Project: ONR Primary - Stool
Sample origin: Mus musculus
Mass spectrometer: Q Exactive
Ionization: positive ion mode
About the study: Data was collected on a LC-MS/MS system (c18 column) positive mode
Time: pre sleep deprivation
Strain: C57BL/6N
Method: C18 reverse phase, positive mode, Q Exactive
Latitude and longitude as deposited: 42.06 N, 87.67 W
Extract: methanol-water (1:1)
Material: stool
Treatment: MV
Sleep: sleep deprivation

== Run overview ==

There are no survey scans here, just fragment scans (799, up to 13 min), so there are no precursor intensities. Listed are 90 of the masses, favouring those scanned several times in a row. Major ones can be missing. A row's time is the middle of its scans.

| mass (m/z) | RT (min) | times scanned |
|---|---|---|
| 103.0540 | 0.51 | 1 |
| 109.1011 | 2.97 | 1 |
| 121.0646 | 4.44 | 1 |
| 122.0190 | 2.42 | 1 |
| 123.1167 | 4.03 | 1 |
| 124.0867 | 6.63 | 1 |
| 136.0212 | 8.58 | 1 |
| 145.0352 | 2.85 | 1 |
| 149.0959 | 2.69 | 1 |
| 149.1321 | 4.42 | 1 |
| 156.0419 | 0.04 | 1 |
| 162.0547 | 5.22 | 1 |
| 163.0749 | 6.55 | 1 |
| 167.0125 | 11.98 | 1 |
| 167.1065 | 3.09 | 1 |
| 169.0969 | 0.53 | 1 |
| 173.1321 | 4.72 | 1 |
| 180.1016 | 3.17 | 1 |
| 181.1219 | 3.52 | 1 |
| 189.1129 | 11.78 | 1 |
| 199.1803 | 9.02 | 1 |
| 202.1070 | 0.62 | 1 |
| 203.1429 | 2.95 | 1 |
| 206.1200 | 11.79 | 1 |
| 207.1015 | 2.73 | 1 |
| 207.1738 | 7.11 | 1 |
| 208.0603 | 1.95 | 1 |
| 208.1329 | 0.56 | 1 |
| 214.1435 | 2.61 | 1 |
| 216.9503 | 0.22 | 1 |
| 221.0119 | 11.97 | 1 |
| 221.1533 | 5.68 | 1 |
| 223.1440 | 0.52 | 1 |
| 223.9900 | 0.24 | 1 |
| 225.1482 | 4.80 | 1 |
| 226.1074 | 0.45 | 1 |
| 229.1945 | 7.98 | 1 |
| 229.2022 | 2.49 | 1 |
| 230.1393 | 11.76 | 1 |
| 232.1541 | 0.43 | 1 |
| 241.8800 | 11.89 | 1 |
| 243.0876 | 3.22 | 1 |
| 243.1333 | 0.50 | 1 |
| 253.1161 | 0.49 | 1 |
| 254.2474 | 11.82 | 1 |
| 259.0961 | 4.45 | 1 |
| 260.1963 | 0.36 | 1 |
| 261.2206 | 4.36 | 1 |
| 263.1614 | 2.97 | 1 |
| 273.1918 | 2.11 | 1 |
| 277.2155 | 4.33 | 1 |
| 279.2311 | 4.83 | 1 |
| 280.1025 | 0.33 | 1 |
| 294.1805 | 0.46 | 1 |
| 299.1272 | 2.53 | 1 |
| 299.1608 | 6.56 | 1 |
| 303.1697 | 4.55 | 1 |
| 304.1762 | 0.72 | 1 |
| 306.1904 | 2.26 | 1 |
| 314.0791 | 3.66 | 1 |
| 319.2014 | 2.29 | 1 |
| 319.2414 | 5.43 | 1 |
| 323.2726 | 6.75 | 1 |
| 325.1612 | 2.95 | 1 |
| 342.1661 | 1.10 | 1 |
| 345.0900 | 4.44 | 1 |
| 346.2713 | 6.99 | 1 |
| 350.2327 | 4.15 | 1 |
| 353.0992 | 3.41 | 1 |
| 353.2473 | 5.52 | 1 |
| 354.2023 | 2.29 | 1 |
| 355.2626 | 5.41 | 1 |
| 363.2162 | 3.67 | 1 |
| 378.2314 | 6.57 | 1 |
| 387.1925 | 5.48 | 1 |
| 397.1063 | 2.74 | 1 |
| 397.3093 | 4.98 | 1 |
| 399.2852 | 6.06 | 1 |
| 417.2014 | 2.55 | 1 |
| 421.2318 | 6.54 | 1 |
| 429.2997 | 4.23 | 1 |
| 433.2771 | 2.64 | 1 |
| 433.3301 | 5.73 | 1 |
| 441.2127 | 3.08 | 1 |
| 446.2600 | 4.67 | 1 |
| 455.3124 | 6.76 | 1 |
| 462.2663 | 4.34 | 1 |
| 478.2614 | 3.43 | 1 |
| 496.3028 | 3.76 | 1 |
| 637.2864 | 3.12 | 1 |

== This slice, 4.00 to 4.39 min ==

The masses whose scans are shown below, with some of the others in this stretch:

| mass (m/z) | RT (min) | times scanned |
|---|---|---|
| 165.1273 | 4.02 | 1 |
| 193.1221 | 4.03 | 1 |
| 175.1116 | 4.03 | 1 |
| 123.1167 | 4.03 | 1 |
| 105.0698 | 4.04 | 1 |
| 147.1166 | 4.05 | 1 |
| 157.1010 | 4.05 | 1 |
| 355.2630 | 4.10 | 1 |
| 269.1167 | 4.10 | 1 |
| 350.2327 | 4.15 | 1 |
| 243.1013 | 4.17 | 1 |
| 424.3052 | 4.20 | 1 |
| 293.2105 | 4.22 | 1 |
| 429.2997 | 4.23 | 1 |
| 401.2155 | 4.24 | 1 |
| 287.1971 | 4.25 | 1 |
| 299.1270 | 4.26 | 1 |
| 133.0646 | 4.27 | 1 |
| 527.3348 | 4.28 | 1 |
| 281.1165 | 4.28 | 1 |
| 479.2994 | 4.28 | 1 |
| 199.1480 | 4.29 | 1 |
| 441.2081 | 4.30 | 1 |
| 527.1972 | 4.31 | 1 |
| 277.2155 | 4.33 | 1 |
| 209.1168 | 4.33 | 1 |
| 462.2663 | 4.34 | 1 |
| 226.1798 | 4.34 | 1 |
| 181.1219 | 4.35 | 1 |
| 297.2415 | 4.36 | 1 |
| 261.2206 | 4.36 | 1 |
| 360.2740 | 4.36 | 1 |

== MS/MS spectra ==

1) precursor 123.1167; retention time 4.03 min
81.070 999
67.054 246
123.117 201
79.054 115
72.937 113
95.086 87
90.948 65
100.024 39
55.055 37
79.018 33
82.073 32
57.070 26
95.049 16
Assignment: The ion is C9H15+. (p = 1.00).
Peaks: 67.054: C5H7+; 79.054: C6H7+; 81.070: C6H9+; 95.086: C7H11+; 123.117: C9H15+ (precursor)

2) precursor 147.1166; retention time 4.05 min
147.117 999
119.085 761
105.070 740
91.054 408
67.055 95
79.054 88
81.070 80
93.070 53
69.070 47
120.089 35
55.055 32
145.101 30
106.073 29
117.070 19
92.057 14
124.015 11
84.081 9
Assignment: The ion is C11H15+. (p = 1.00).
Peaks: 55.055: C4H7+; 67.055: C5H7+; 69.070: C5H9+; 79.054: C6H7+; 81.070: C6H9+; 91.054: C7H7+; 93.070: C7H9+; 105.070: C8H9+; 119.085: C9H11+; 147.117: C11H15+ (precursor)

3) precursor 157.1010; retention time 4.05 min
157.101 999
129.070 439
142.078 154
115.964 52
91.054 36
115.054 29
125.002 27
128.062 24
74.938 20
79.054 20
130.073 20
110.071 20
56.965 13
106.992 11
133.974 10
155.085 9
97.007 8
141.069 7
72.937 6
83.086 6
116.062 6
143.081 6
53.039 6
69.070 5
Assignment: The ion is C12H13+. (p = 1.00).
Peaks: 79.054: C6H7+; 91.054: C7H7+; 115.054: C9H7+; 129.070: C10H9+; 142.078: C11H10+•; 157.101: C12H13+ (precursor)

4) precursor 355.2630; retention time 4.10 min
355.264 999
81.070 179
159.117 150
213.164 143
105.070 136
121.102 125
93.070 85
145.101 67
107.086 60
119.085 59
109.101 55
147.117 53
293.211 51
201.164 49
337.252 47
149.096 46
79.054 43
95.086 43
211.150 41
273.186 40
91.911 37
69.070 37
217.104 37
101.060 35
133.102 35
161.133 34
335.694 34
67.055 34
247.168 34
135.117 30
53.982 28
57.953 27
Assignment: The ion is C24H35O2+. (p = 1.00). Likely class: Steroids and steroid derivatives.
Peaks: 67.055: C5H7+; 69.070: C5H9+; 79.054: C6H7+; 81.070: C6H9+; 93.070: C7H9+; 95.086: C7H11+; 101.060: C5H9O2+; 105.070: C8H9+; 107.086: C8H11+; 109.101: C8H13+; 119.085: C9H11+; 121.102: C9H13+; 133.102: C10H13+; 135.117: C10H15+; 145.101: C11H13+; 147.117: C11H15+; 149.096: C10H13O+; 159.117: C12H15+; 161.133: C12H17+; 201.164: C15H21+; 213.164: C16H21+; 337.252: C24H33O+; 355.264: C24H35O2+ (precursor)

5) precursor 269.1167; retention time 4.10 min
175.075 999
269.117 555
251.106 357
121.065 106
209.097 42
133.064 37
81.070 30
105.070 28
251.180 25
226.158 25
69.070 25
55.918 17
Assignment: The ion is C17H17O3+. (p = 1.00).
Peaks: 121.065: C8H9O+; 175.075: C11H11O2+; 251.106: C17H15O2+; 269.117: C17H17O3+ (precursor)

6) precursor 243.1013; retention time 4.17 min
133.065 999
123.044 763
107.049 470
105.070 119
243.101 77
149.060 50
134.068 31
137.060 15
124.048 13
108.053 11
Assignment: Level 2: Equol | C15H14O3 | [M+H]+ | Oc1ccc(C2COc3cc(O)ccc3C2)cc1.
Peaks: 105.070: C8H9+; 107.049: C7H7O+ hydroxybenzyl; 123.044: C7H7O2+; 133.065: C9H9O+; 137.060: C8H9O2+; 149.060: C9H9O2+; 243.101: C15H15O3+ (precursor)

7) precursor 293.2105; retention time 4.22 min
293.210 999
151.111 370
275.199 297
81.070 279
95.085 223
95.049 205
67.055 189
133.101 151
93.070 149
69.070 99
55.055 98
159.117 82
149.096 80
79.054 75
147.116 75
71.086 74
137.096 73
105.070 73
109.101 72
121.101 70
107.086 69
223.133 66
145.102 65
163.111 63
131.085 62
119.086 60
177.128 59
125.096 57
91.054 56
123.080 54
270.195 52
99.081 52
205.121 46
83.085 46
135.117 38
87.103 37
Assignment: The ion is C18H29O3+. (p = 1.00). Likely class: Fatty Acyls.
Peaks: 55.055: C4H7+; 67.055: C5H7+; 69.070: C5H9+; 71.086: C5H11+; 79.054: C6H7+; 81.070: C6H9+; 83.085: C6H11+; 91.054: C7H7+; 93.070: C7H9+; 95.049: C6H7O+; 95.085: C7H11+; 99.081: C6H11O+; 105.070: C8H9+; 107.086: C8H11+; 109.101: C8H13+; 119.086: C9H11+; 121.101: C9H13+; 123.080: C8H11O+; 125.096: C8H13O+; 131.085: C10H11+; 133.101: C10H13+; 135.117: C10H15+; 137.096: C9H13O+; 145.102: C11H13+; 147.116: C11H15+; 149.096: C10H13O+; 151.111: C10H15O+; 159.117: C12H15+; 163.111: C11H15O+; 177.128: C12H17O+; 223.133: C13H19O3+; 275.199: C18H27O2+; 293.210: C18H29O3+ (precursor)

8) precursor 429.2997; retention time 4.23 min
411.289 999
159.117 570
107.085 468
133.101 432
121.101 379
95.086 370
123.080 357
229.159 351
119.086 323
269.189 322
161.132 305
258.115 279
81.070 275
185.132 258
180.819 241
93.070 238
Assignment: The ion is C27H41O4+. (p = 0.98).
Peaks: 81.070: C6H9+; 93.070: C7H9+; 95.086: C7H11+; 107.085: C8H11+; 119.086: C9H11+; 121.101: C9H13+; 123.080: C8H11O+; 133.101: C10H13+; 159.117: C12H15+; 161.132: C12H17+; 185.132: C14H17+; 229.159: C16H21O+; 269.189: C19H25O+; 411.289: C27H39O3+

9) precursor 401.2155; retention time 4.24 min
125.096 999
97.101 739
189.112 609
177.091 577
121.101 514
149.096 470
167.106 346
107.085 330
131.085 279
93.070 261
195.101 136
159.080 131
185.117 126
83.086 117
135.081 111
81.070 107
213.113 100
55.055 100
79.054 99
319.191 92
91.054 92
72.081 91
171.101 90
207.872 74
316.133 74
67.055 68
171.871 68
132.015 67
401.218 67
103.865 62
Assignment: Ion C20H33O8+, likely [M+H]+ of C20H32O8; structure open. (p = 0.90).
Peaks: 55.055: C4H7+; 67.055: C5H7+; 79.054: C6H7+; 81.070: C6H9+; 83.086: C6H11+; 91.054: C7H7+; 93.070: C7H9+; 97.101: C7H13+; 107.085: C8H11+; 121.101: C9H13+; 125.096: C8H13O+; 131.085: C10H11+; 135.081: C9H11O+; 149.096: C10H13O+; 159.080: C11H11O+; 167.106: C10H15O2+; 171.101: C9H15O3+; 177.091: C11H13O2+; 185.117: C10H17O3+; 189.112: C9H17O4+; 195.101: C11H15O3+; 401.218: C20H33O8+ (precursor)

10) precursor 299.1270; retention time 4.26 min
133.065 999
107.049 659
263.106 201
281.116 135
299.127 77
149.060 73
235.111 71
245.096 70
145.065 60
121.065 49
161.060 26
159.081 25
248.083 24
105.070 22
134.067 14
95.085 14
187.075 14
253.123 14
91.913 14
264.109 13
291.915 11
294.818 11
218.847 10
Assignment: [M+H]+, C18H18O4, O=C1OCC(Cc2cccc(O)c2)C1Cc1cccc(O)c1, Enterolactone [level 2] Isomers are not excluded.
Peaks: 105.070: C8H9+; 107.049: C7H7O+; 121.065: C8H9O+; 133.065: C9H9O+; 145.065: C10H9O+; 149.060: C9H9O2+; 159.081: C11H11O+; 161.060: C10H9O2+; 187.075: C12H11O2+; 235.111: C17H15O+; 245.096: C18H13O+; 263.106: C18H15O2+; 281.116: C18H17O3+; 299.127: C18H19O4+ (precursor)

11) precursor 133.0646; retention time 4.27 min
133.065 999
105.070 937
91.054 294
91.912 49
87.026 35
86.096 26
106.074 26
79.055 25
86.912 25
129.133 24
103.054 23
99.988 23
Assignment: The ion is C9H9O+. (p = 1.00).
Peaks: 91.054: C7H7+; 105.070: C8H9+; 133.065: C9H9O+ (precursor)

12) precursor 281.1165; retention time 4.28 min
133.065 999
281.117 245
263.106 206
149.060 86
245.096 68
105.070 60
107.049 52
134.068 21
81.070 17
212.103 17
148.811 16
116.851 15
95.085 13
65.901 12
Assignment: Comes out with scan 10, and the two masses fit one molecule, C18H18O4, as [M+H]+ there and [M+H-H2O]+ here. That would make the ion C18H17O3+.
Peaks: 105.070: C8H9+; 107.049: C7H7O+; 133.065: C9H9O+; 149.060: C9H9O2+; 245.096: C18H13O+; 263.106: C18H15O2+; 281.117: C18H17O3+ (precursor)

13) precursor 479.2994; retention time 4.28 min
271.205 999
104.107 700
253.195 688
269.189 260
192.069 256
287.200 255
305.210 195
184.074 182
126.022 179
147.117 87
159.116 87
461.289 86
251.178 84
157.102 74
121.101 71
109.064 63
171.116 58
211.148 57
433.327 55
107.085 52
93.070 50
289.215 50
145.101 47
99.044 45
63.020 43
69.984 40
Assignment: Ion C27H43O7+, likely [M+H]+ of C27H42O7; structure open. (p = 0.91). Likely class: Steroids and steroid derivatives.
Peaks: 93.070: C7H9+; 99.044: C5H7O2+; 107.085: C8H11+; 109.064: C7H9O+; 121.101: C9H13+; 145.101: C11H13+; 147.117: C11H15+; 157.102: C12H13+; 159.116: C12H15+; 171.116: C13H15+; 211.148: C16H19+; 253.195: C19H25+; 269.189: C19H25O+; 271.205: C19H27O+; 287.200: C19H27O2+; 289.215: C19H29O2+; 305.210: C19H29O3+; 461.289: C27H41O6+

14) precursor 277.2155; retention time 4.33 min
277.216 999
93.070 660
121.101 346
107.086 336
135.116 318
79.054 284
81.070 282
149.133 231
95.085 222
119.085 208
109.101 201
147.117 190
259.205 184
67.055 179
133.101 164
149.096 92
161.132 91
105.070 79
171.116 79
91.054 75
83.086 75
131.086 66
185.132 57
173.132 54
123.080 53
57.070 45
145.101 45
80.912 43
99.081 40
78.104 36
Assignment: The ion is C18H29O2+. (p = 1.00).
Peaks: 57.070: C4H9+; 67.055: C5H7+; 79.054: C6H7+; 81.070: C6H9+; 83.086: C6H11+; 91.054: C7H7+; 93.070: C7H9+; 95.085: C7H11+; 99.081: C6H11O+; 105.070: C8H9+; 107.086: C8H11+; 109.101: C8H13+; 119.085: C9H11+; 121.101: C9H13+; 123.080: C8H11O+; 131.086: C10H11+; 133.101: C10H13+; 135.116: C10H15+; 145.101: C11H13+; 147.117: C11H15+; 149.096: C10H13O+; 149.133: C11H17+; 161.132: C12H17+; 173.132: C13H17+; 259.205: C18H27O+; 277.216: C18H29O2+ (precursor)

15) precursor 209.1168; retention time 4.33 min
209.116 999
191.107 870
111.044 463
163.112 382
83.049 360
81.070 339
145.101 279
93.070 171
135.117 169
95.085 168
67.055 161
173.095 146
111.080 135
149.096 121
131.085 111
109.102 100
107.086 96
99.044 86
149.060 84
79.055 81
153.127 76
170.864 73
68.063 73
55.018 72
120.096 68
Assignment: The ion is C12H17O3+. (p = 1.00).
Peaks: 55.018: C3H3O+; 67.055: C5H7+; 79.055: C6H7+; 81.070: C6H9+; 83.049: C5H7O+; 93.070: C7H9+; 95.085: C7H11+; 99.044: C5H7O2+; 107.086: C8H11+; 109.102: C8H13+; 111.044: C6H7O2+; 111.080: C7H11O+; 131.085: C10H11+; 135.117: C10H15+; 145.101: C11H13+; 149.060: C9H9O2+; 149.096: C10H13O+; 153.127: C10H17O+; 163.112: C11H15O+; 173.095: C12H13O+; 191.107: C12H15O2+; 209.116: C12H17O3+ (precursor)

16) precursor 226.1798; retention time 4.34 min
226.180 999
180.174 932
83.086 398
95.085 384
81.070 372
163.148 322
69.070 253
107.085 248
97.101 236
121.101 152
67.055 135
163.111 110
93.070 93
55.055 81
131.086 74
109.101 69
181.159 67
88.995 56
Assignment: The ion is C13H24NO2+. (p = 1.00).
Peaks: 55.055: C4H7+; 67.055: C5H7+; 69.070: C5H9+; 81.070: C6H9+; 83.086: C6H11+; 93.070: C7H9+; 95.085: C7H11+; 97.101: C7H13+; 107.085: C8H11+; 109.101: C8H13+; 121.101: C9H13+; 131.086: C10H11+; 163.111: C11H15O+; 163.148: C12H19+; 180.174: C12H22N+; 181.159: C12H21O+; 226.180: C13H24NO2+ (precursor)

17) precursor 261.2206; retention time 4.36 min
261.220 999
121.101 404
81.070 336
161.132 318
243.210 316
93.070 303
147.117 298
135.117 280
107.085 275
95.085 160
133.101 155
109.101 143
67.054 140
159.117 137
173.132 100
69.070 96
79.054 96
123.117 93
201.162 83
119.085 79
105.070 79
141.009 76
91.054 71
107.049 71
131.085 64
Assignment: The ion is C18H29O+. (p = 1.00).
Peaks: 67.054: C5H7+; 69.070: C5H9+; 79.054: C6H7+; 81.070: C6H9+; 91.054: C7H7+; 93.070: C7H9+; 95.085: C7H11+; 105.070: C8H9+; 107.049: C7H7O+; 107.085: C8H11+; 109.101: C8H13+; 119.085: C9H11+; 121.101: C9H13+; 123.117: C9H15+; 131.085: C10H11+; 133.101: C10H13+; 135.117: C10H15+; 147.117: C11H15+; 159.117: C12H15+; 161.132: C12H17+; 173.132: C13H17+; 243.210: C18H27+; 261.220: C18H29O+ (precursor)

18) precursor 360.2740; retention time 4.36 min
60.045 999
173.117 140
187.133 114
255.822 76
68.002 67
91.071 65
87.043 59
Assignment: The ion is C19H38NO5+. (p = 0.95).
Peaks: 60.045: C2H6NO+; 87.043: C4H7O2+; 173.117: C9H17O3+; 187.133: C10H19O3+

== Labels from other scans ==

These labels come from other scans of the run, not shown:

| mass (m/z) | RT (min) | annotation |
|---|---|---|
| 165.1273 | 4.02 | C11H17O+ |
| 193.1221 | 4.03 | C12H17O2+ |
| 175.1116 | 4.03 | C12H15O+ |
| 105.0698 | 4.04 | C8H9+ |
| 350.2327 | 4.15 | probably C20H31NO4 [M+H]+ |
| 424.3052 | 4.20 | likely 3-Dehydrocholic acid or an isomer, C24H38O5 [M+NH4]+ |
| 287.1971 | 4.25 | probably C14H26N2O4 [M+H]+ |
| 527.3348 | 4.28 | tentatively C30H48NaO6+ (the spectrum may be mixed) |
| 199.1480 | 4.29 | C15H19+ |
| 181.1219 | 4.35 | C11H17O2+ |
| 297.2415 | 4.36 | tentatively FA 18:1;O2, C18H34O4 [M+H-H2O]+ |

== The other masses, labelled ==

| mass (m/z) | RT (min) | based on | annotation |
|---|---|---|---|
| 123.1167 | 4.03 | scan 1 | C9H15+ |
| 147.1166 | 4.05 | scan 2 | C11H15+ |
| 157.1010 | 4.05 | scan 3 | C12H13+ |
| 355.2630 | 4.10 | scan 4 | C24H35O2+ |
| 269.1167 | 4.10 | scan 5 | C17H17O3+ |
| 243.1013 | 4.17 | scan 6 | putatively Equol, C15H14O3 [M+H]+ |
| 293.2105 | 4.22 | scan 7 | C18H29O3+ |
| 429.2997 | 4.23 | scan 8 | C27H41O4+ |
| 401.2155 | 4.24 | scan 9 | probably C20H32O8 [M+H]+ |
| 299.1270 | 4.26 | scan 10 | putatively Enterolactone, C18H18O4 [M+H]+ |
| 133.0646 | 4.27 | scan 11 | C9H9O+ |
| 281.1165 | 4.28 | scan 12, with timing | probably [M+H-H2O]+ of the molecule that gives 299.1270 (putatively Enterolactone) |
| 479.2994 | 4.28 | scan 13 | probably C27H42O7 [M+H]+ |
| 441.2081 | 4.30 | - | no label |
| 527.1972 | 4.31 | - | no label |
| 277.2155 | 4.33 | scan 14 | C18H29O2+ |
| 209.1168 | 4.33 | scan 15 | C12H17O3+ |
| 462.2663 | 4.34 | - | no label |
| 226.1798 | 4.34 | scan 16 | C13H24NO2+ |
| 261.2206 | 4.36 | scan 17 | C18H29O+ |
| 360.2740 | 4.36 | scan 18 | C19H38NO5+ |

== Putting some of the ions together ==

- At 4.26 min, 2 masses probably come from one molecule, putatively Enterolactone (C18H18O4): 299.1270 [M+H]+ and 281.1165 [M+H-H2O]+.